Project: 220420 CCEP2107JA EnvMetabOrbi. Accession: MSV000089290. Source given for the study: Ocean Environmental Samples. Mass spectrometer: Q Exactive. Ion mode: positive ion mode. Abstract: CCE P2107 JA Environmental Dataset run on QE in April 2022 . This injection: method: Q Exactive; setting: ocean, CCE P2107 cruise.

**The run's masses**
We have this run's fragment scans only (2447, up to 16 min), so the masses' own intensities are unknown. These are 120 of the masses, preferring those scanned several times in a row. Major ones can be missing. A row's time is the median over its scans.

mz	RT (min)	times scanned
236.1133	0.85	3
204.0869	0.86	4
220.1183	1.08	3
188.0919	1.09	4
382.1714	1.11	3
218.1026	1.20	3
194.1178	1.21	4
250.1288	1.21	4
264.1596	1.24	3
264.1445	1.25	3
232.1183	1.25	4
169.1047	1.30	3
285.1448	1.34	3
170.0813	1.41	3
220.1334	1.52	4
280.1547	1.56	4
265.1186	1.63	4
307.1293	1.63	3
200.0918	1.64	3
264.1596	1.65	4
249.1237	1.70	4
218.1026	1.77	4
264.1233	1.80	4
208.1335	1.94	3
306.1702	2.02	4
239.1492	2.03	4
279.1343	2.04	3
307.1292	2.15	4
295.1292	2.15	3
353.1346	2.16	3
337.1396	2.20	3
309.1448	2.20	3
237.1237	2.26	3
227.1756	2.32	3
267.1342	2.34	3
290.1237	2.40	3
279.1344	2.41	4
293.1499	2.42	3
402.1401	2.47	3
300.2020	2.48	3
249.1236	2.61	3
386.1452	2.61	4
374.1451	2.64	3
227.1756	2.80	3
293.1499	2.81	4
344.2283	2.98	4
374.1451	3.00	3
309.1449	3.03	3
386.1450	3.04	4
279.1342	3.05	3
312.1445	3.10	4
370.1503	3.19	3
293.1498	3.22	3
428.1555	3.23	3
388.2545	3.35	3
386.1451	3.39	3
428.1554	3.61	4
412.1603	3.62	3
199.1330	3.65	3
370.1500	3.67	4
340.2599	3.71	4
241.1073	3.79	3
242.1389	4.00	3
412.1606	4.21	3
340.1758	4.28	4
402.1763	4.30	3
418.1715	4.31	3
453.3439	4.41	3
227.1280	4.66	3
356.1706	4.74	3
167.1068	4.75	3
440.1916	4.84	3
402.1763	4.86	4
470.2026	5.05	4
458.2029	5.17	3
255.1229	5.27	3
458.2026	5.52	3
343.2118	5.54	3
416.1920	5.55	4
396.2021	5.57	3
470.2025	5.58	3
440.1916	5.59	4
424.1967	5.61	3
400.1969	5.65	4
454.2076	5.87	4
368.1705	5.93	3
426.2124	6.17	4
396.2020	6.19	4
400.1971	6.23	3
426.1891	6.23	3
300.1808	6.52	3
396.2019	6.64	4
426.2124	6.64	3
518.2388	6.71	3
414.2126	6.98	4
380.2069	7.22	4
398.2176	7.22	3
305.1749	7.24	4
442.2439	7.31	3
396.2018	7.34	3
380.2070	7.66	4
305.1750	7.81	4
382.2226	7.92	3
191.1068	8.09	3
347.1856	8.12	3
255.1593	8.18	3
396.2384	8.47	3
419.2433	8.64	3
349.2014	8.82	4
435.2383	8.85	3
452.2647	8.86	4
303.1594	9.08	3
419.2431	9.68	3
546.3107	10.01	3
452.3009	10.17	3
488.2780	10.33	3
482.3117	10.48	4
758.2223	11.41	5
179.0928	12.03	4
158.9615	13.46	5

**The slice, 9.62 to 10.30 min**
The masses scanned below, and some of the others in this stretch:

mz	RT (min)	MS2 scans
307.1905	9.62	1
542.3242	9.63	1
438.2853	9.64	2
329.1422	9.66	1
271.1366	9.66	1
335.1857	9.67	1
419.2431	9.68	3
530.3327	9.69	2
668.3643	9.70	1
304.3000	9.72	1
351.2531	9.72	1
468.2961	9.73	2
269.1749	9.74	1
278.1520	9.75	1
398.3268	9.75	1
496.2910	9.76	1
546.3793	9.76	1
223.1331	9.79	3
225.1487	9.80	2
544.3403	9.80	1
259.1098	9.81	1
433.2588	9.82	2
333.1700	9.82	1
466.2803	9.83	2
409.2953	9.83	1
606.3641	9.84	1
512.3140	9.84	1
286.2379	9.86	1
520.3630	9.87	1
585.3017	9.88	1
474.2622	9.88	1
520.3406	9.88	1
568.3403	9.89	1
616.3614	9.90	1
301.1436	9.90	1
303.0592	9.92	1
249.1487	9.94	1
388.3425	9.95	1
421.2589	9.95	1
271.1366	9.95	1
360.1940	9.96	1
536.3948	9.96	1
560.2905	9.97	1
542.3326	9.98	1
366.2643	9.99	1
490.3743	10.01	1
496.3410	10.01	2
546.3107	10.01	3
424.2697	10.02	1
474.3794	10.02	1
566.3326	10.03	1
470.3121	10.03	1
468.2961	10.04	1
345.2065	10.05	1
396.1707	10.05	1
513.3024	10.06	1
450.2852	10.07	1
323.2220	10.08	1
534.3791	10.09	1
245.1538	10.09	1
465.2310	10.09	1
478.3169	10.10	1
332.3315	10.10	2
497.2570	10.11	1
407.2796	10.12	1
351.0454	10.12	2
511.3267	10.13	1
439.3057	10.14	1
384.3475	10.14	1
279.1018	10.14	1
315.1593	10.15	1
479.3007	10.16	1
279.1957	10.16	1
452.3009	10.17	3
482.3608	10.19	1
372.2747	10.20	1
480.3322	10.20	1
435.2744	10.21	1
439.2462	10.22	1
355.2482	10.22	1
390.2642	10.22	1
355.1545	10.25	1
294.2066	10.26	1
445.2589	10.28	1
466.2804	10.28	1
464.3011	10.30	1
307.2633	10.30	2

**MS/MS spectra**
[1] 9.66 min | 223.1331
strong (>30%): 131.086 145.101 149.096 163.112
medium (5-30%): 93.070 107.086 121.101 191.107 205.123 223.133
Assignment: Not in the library, but it fragments like Methyl jasmonate (CCC=CCC1C(=O)CCC1CC(=O)OC) offset by -2.0157 = -H2. (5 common, 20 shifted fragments) That gives C13H18O3 ([M+H]+). Most simply two fewer hydrogens (one more ring or double bond), position undetermined. The link is tentative.
Peaks: 93.070: C7H9+; 107.086: C8H11+; 163.112: C11H15O+; 191.107: C12H15O2+; 205.123: C13H17O2+; 223.133: precursor

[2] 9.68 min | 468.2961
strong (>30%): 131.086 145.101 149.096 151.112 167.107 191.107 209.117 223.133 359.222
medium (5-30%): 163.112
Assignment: C25H42NO7+; most likely C25H38O7 as [M+NH4]+. No structure assigned.
Peaks: 151.112: C10H15O+; 163.112: C11H15O+; 167.107: C10H15O2+; 191.107: C12H15O2+; 209.117: C12H17O3+; 223.133: C13H19O3+; 359.222: C22H31O4+

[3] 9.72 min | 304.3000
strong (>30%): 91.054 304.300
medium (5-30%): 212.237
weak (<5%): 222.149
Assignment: Composition C21H38N+; not identified further. Likely class: Benzene and substituted derivatives.
Peaks: 91.054: C7H7+; 212.237: C14H30N+; 304.300: precursor

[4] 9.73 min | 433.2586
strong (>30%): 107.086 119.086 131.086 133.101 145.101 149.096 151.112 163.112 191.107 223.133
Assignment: Composition C25H37O6+; not identified further.
Peaks: 107.086: C8H11+; 119.086: C9H11+; 151.112: C10H15O+; 163.112: C11H15O+; 191.107: C12H15O2+; 223.133: C13H19O3+

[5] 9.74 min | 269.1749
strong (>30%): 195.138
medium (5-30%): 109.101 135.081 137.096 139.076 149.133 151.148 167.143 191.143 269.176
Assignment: C15H25O4+; most likely C15H24O4 as [M+H]+. No structure assigned.
Peaks: 109.101: C8H13+; 135.081: C9H11O+; 137.096: C9H13O+; 139.076: C8H11O2+; 149.133: C11H17+; 151.148: C11H19+; 167.143: C11H19O+; 191.143: C13H19O+; 195.138: C12H19O2+; 269.176: precursor

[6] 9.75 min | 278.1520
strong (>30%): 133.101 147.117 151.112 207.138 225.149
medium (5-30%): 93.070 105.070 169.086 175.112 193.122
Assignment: Tentative formulas, best first: C12H25NO4P+, score 0.59. Top candidate: [M+H]+ of C12H24NO4P. Under C12H25NO4P+: peaks explained: 175.112 C12H15O+, 151.112 C10H15O+, 147.117 C11H15+, 105.070 C8H9+, 93.070 C7H9+.

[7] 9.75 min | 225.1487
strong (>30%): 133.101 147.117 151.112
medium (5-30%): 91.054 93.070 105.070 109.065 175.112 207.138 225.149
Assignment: Composition C13H21O3+; not identified further.
Peaks: 91.054: C7H7+; 93.070: C7H9+; 105.070: C8H9+; 109.065: C7H9O+; 147.117: C11H15+; 151.112: C10H15O+; 175.112: C12H15O+; 207.138: C13H19O2+; 225.149: precursor

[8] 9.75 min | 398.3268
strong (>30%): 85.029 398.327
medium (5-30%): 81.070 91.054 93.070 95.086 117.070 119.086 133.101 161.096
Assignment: Composition C23H44NO4+; not identified further.
Peaks: 81.070: C6H9+; 85.029: C4H5O2+; 91.054: C7H7+; 93.070: C7H9+; 95.086: C7H11+; 117.070: C9H9+; 119.086: C9H11+; 161.096: C11H13O+; 398.327: precursor

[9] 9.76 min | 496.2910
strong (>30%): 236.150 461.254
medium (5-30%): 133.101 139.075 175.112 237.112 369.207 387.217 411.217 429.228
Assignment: Composition C26H42NO8+; not identified further.
Peaks: 139.075: C8H11O2+; 175.112: C12H15O+; 236.150: C10H22NO5+; 237.112: C13H17O4+; 369.207: C23H29O4+; 387.217: C23H31O5+; 411.217: C25H31O5+; 429.228: C25H33O6+; 461.254: C26H37O7+

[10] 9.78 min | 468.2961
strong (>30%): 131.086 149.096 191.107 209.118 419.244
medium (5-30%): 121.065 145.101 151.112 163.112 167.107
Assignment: C25H42NO7+; most likely C25H38O7 as [M+NH4]+. No structure assigned.
Peaks: 121.065: C8H9O+; 151.112: C10H15O+; 163.112: C11H15O+; 167.107: C10H15O2+; 191.107: C12H15O2+; 209.118: C12H17O3+; 419.244: C24H35O6+

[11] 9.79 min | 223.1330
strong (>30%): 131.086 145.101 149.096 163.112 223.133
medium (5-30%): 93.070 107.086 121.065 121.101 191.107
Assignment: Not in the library, but it fragments like Methyl jasmonate (CCC=CCC1C(=O)CCC1CC(=O)OC) offset by -2.0157 = -H2. (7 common, 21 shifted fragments) Likely C13H18O3, observed as [M+H]+. Probably two fewer hydrogens (one more ring or double bond); the site is not known. The scaffold is a hypothesis.
Peaks: 93.070: C7H9+; 107.086: C8H11+; 121.065: C8H9O+; 163.112: C11H15O+; 191.107: C12H15O2+; 223.133: precursor

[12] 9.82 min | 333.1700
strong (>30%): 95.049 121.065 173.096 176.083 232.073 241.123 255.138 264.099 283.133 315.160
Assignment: Composition C19H25O5+; not identified further.
Peaks: 95.049: C6H7O+; 121.065: C8H9O+; 173.096: C12H13O+; 176.083: C11H12O2+•; 232.073: C13H12O4+•; 241.123: C16H17O2+; 255.138: C17H19O2+; 264.099: C14H16O5+•; 283.133: C18H19O3+; 315.160: C19H23O4+

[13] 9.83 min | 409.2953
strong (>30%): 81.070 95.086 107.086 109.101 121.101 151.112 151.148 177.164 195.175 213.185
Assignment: C24H41O5+; most likely C24H40O5 as [M+H]+. No structure assigned.
Peaks: 81.070: C6H9+; 95.086: C7H11+; 107.086: C8H11+; 109.101: C8H13+; 151.112: C10H15O+; 151.148: C11H19+; 177.164: C13H21+; 195.175: C13H23O+; 213.185: C13H25O2+

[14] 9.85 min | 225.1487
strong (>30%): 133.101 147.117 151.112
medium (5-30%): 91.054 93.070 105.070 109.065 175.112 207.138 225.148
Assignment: Composition C13H21O3+; not identified further.
Peaks: 91.054: C7H7+; 93.070: C7H9+; 105.070: C8H9+; 109.065: C7H9O+; 147.117: C11H15+; 151.112: C10H15O+; 175.112: C12H15O+; 207.138: C13H19O2+; 225.148: precursor

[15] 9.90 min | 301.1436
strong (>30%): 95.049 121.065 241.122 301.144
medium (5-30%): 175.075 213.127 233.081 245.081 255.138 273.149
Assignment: Composition C18H21O4+; not identified further.
Peaks: 95.049: C6H7O+; 121.065: C8H9O+; 175.075: C11H11O2+; 213.127: C15H17O+; 233.081: C13H13O4+; 241.122: C16H17O2+; 245.081: C14H13O4+; 255.138: C17H19O2+; 273.149: C17H21O3+; 301.144: precursor

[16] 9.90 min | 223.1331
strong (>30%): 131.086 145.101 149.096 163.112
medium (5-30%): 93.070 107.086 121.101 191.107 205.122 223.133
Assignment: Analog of Methyl jasmonate (CCC=CCC1C(=O)CCC1CC(=O)OC); mass difference -2.0157, -H2. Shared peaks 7, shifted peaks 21. Formula C13H18O3, [M+H]+. Likely change: two fewer hydrogens (one more ring or double bond). The formula is firmer than the structure.
Peaks: 93.070: C7H9+; 107.086: C8H11+; 163.112: C11H15O+; 191.107: C12H15O2+; 205.122: C13H17O2+; 223.133: precursor

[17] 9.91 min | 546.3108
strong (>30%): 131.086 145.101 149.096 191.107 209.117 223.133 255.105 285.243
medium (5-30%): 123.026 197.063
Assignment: C27H48NO8S+; most likely C27H44O8S as [M+NH4]+. No structure assigned.
Peaks: 123.026: C7H7S+; 191.107: C12H15O2+; 197.063: C10H13O2S+; 209.117: C12H17O3+; 223.133: C13H19O3+; 255.105: C13H19O3S+; 285.243: C17H33O3+

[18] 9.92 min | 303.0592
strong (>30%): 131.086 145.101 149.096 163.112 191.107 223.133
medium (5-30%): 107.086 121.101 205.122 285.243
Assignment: C13H20BrO3+; most likely C13H19BrO3 as [M+H]+. No structure assigned.
Peaks: 107.086: C8H11+; 163.112: C11H15O+; 191.107: C12H15O2+; 205.122: C13H17O2+; 223.133: C13H19O3+

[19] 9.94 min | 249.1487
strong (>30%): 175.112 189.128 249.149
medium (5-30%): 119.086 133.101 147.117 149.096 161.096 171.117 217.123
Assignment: Composition C15H21O3+; not identified further.
Peaks: 119.086: C9H11+; 147.117: C11H15+; 161.096: C11H13O+; 171.117: C13H15+; 175.112: C12H15O+; 189.128: C13H17O+; 217.123: C14H17O2+; 249.149: precursor

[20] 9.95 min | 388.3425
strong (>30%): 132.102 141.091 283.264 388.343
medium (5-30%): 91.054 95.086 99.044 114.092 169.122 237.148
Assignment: C22H46NO4+; most likely C22H45NO4 as [M+H]+. No structure assigned.
Peaks: 91.054: C7H7+; 95.086: C7H11+; 99.044: C5H7O2+; 114.092: C6H12NO+; 132.102: C6H14NO2+; 141.091: C8H13O2+; 169.122: C10H17O2+; 283.264: C18H35O2+; 388.343: precursor
Chance of each structure for C22H45NO4 [M+H]+: 43% 2-[bis(2-hydroxyethyl)amino]ethyl hexadecanoate, CCCCCCCCCCCCCCCC(=O)OCCN(CCO)CCO; 57% none of these

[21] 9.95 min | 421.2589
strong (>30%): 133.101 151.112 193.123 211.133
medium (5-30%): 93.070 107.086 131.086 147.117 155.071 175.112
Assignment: Composition C24H37O6+; not identified further.
Peaks: 93.070: C7H9+; 107.086: C8H11+; 147.117: C11H15+; 151.112: C10H15O+; 155.071: C8H11O3+; 175.112: C12H15O+; 193.123: C12H17O2+; 211.133: C12H19O3+

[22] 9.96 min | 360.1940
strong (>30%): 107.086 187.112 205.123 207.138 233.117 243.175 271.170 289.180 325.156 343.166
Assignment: Composition C18H31ClNO4+; not identified further.
Peaks: 107.086: C8H11+; 187.112: C13H15O+; 207.138: C13H19O2+; 243.175: C17H23O+; 325.156: C18H26ClO3+

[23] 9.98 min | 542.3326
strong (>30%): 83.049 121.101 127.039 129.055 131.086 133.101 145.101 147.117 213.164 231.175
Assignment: C28H48NO9+; most likely C28H44O9 as [M+NH4]+. No structure assigned.
Peaks: 83.049: C5H7O+; 127.039: C6H7O3+; 129.055: C6H9O3+; 147.117: C11H15+; 213.164: C16H21+; 231.175: C16H23O+

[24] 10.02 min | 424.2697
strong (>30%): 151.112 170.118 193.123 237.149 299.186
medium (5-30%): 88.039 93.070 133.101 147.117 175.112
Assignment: Composition C23H38NO6+; not identified further.
Peaks: 88.039: C3H6NO2+; 93.070: C7H9+; 147.117: C11H15+; 151.112: C10H15O+; 170.118: C9H16NO2+; 175.112: C12H15O+; 193.123: C12H17O2+; 237.149: C14H21O3+; 299.186: C16H27O5+

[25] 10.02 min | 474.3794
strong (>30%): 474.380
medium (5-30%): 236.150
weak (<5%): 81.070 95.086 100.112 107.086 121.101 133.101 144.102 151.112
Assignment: LDGTS 16:0, C26H51NO6, [M+H]+; lyso-DGTS or lyso-DGTA betaine lipid by its class-specific fragments.
Peaks: 81.070: C6H9+; 95.086: C7H11+; 100.112: C6H14N+; 107.086: C8H11+; 144.102: C7H14NO2+; 151.112: C10H15O+; 236.150: C10H22NO5+; 474.380: precursor

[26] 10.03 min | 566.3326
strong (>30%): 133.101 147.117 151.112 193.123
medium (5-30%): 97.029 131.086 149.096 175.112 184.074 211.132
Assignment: C30H48NO9+; most likely C30H44O9 as [M+NH4]+. No structure assigned.
Peaks: 97.029: C5H5O2+; 147.117: C11H15+; 151.112: C10H15O+; 175.112: C12H15O+; 193.123: C12H17O2+; 211.132: C12H19O3+

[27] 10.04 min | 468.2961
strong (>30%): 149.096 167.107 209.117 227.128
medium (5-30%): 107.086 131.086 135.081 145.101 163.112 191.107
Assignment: C25H42NO7+; most likely C25H38O7 as [M+NH4]+. No structure assigned.
Peaks: 107.086: C8H11+; 135.081: C9H11O+; 163.112: C11H15O+; 167.107: C10H15O2+; 191.107: C12H15O2+; 209.117: C12H17O3+; 227.128: C12H19O4+

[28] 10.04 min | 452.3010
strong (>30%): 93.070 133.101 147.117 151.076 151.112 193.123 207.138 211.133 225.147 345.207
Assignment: C25H42NO6+; most likely C25H38O6 as [M+NH4]+. No structure assigned.
Peaks: 93.070: C7H9+; 147.117: C11H15+; 151.076: C9H11O2+; 151.112: C10H15O+; 193.123: C12H17O2+; 207.138: C13H19O2+; 211.133: C12H19O3+

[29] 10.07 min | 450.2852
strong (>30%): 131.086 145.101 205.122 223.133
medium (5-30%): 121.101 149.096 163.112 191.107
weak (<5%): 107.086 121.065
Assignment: Composition C25H40NO6+; not identified further.
Peaks: 107.086: C8H11+; 121.065: C8H9O+; 163.112: C11H15O+; 191.107: C12H15O2+; 205.122: C13H17O2+; 223.133: C13H19O3+

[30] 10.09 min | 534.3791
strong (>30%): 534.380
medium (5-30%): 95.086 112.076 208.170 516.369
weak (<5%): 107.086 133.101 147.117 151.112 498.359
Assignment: Composition C31H52NO6+; not identified further.
Peaks: 95.086: C7H11+; 107.086: C8H11+; 112.076: C6H10NO+; 147.117: C11H15+; 151.112: C10H15O+; 208.170: C13H22NO+; 498.359: C31H48NO4+; 516.369: C31H50NO5+; 534.380: precursor

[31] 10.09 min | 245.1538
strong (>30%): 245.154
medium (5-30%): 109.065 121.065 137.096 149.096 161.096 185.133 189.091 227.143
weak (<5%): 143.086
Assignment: Composition C16H21O2+; not identified further.
Peaks: 109.065: C7H9O+; 121.065: C8H9O+; 137.096: C9H13O+; 143.086: C11H11+; 161.096: C11H13O+; 185.133: C14H17+; 189.091: C12H13O2+; 227.143: C16H19O+; 245.154: precursor

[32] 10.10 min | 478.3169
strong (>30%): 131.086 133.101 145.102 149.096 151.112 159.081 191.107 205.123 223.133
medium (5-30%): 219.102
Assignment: Composition C27H44NO6+; not identified further.
Peaks: 151.112: C10H15O+; 159.081: C11H11O+; 191.107: C12H15O2+; 205.123: C13H17O2+; 219.102: C13H15O3+; 223.133: C13H19O3+

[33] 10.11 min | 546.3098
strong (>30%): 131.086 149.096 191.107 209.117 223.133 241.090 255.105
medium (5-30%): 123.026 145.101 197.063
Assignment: C27H48NO8S+; most likely C27H44O8S as [M+NH4]+. No structure assigned.
Peaks: 123.026: C7H7S+; 191.107: C12H15O2+; 197.063: C10H13O2S+; 209.117: C12H17O3+; 223.133: C13H19O3+; 241.090: C12H17O3S+; 255.105: C13H19O3S+

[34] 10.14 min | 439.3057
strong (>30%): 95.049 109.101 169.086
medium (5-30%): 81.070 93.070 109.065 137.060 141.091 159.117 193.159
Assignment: Composition C25H43O6+; not identified further.
Peaks: 81.070: C6H9+; 93.070: C7H9+; 95.049: C6H7O+; 109.065: C7H9O+; 109.101: C8H13+; 137.060: C8H9O2+; 141.091: C8H13O2+; 159.117: C12H15+; 169.086: C9H13O3+; 193.159: C13H21O+

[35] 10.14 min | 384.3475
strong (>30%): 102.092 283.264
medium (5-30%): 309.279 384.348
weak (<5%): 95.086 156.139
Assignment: Ion formula probably C23H46NO3+.
Peaks: 102.092: C5H12NO+; 283.264: C18H35O2+; 309.279: C20H37O2+; 384.348: precursor
Chance of each structure for C23H45NO3 [M+H]+: 10% 2-[2-hydroxyethyl(methyl)amino]ethyl (Z)-octadec-9-enoate, CCCCCCCCC=CCCCCCCCC(=O)OCCN(C)CCO; 3% Serinolamide A, CCCCCCCCCCCCCC=CCCC(=O)N(C)C(CO)COC; 87% none of these

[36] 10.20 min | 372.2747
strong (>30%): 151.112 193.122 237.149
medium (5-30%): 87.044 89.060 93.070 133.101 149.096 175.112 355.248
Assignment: C20H38NO5+; most likely C20H34O5 as [M+NH4]+. No structure assigned.
Peaks: 87.044: C4H7O2+; 93.070: C7H9+; 151.112: C10H15O+; 175.112: C12H15O+; 193.122: C12H17O2+; 355.248: C20H35O5+
Chance of each structure for C20H34O5 [M+NH4]+: 15% CCC=CCC1C(=O)CCC1CC(=O)OCCOCCOCCCC (in silico); 85% none of these

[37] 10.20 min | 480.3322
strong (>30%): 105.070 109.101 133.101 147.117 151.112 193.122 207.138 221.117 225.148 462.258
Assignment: Composition C27H46NO6+; not identified further.
Peaks: 105.070: C8H9+; 109.101: C8H13+; 147.117: C11H15+; 151.112: C10H15O+; 193.122: C12H17O2+; 207.138: C13H19O2+; 221.117: C13H17O3+; 225.148: C13H21O3+

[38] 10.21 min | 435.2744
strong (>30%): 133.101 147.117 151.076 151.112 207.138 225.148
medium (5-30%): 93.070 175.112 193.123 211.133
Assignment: Appears at about the same time as scan 28, and together they fit one molecule, C25H38O6, as [M+NH4]+ there and [M+H]+ here. The ion is then C25H39O6+.
Peaks: 93.070: C7H9+; 147.117: C11H15+; 151.076: C9H11O2+; 151.112: C10H15O+; 175.112: C12H15O+; 193.123: C12H17O2+; 207.138: C13H19O2+; 211.133: C12H19O3+; 225.148: C13H21O3+

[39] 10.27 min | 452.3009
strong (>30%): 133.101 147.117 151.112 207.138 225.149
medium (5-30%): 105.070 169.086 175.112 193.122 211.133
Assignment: C25H42NO6+; most likely C25H38O6 as [M+NH4]+. No structure assigned. Likely class: Fatty Acyls.
Peaks: 105.070: C8H9+; 147.117: C11H15+; 151.112: C10H15O+; 169.086: C9H13O3+; 175.112: C12H15O+; 193.122: C12H17O2+; 207.138: C13H19O2+; 211.133: C12H19O3+; 225.149: C13H21O3+

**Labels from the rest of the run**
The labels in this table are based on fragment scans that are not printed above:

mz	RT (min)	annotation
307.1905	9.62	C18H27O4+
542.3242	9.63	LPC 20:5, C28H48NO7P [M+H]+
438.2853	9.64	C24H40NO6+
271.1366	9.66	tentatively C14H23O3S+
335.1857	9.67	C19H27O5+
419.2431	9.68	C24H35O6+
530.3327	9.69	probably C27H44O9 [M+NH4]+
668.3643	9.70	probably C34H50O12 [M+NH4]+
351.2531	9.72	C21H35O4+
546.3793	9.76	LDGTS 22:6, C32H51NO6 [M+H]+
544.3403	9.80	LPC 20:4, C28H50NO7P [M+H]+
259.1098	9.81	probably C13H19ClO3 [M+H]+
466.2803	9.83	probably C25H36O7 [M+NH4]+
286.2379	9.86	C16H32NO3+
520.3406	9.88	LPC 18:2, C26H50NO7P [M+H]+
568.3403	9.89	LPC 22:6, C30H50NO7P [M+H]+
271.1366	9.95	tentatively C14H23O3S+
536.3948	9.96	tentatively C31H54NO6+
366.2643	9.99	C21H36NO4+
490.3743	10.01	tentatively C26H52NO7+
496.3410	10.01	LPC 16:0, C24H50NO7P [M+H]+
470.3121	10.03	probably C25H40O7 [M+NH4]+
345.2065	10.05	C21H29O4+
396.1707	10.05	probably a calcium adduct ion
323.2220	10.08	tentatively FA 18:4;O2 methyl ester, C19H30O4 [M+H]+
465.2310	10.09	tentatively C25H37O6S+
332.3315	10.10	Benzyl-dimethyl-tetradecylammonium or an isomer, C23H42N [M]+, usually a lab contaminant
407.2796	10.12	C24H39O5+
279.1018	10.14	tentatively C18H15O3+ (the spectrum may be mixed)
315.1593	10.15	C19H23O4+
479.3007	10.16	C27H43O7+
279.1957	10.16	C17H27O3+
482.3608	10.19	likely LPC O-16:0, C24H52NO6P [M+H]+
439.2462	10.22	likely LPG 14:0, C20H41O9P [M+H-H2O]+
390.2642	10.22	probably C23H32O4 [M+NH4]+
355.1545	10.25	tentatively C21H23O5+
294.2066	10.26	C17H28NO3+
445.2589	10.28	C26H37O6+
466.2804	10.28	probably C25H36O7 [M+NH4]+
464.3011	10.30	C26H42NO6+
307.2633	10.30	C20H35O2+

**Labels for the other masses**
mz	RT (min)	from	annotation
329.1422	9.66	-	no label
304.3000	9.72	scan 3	C21H38N+
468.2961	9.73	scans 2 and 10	probably C25H38O7 [M+NH4]+
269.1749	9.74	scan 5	probably C15H24O4 [M+H]+
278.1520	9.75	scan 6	no label
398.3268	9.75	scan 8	C23H44NO4+
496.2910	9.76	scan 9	C26H42NO8+
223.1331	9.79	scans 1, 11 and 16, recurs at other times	probably C13H18O3 [M+H]+ (perhaps background, or a peak's tail)
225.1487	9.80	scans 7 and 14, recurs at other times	C13H21O3+ (perhaps background, or a peak's tail)
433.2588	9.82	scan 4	C25H37O6+
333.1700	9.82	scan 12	C19H25O5+
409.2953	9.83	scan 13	probably C24H40O5 [M+H]+
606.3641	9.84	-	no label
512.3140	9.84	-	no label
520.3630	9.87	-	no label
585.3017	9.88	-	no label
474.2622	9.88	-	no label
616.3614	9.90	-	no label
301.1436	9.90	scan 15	C18H21O4+
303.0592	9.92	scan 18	probably C13H19BrO3 [M+H]+
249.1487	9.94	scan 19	C15H21O3+
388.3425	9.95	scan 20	probably C22H45NO4 [M+H]+
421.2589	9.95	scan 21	C24H37O6+
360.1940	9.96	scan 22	C18H31ClNO4+
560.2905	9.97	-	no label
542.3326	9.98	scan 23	probably C28H44O9 [M+NH4]+
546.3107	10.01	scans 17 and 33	probably C27H44O8S [M+NH4]+
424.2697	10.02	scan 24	C23H38NO6+
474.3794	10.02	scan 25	LDGTS 16:0, C26H51NO6 [M+H]+
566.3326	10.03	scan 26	probably C30H44O9 [M+NH4]+
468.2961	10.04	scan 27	probably C25H38O7 [M+NH4]+
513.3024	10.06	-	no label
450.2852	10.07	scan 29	C25H40NO6+
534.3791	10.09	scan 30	C31H52NO6+
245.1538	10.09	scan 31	C16H21O2+
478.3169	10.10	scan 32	C27H44NO6+
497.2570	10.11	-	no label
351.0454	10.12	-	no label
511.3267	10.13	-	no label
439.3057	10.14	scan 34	C25H43O6+
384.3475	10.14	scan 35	tentatively C23H46NO3+
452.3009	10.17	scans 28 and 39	probably C25H38O6 [M+NH4]+
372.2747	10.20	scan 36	probably C20H34O5 [M+NH4]+
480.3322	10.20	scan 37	C27H46NO6+
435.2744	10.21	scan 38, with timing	probably [M+H]+ of the molecule that gives 452.3009 (C25H38O6)
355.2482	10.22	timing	probably [M+H]+ of the molecule that gives 372.2747 (C20H34O5)

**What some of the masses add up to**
- At 10.17 min, 2 masses probably come from one molecule, C25H38O6: 452.3009 [M+NH4]+ and 435.2744 [M+H]+.
- At 10.20 min, 2 masses probably come from one molecule, C20H34O5: 372.2747 [M+NH4]+ and 355.2482 [M+H]+.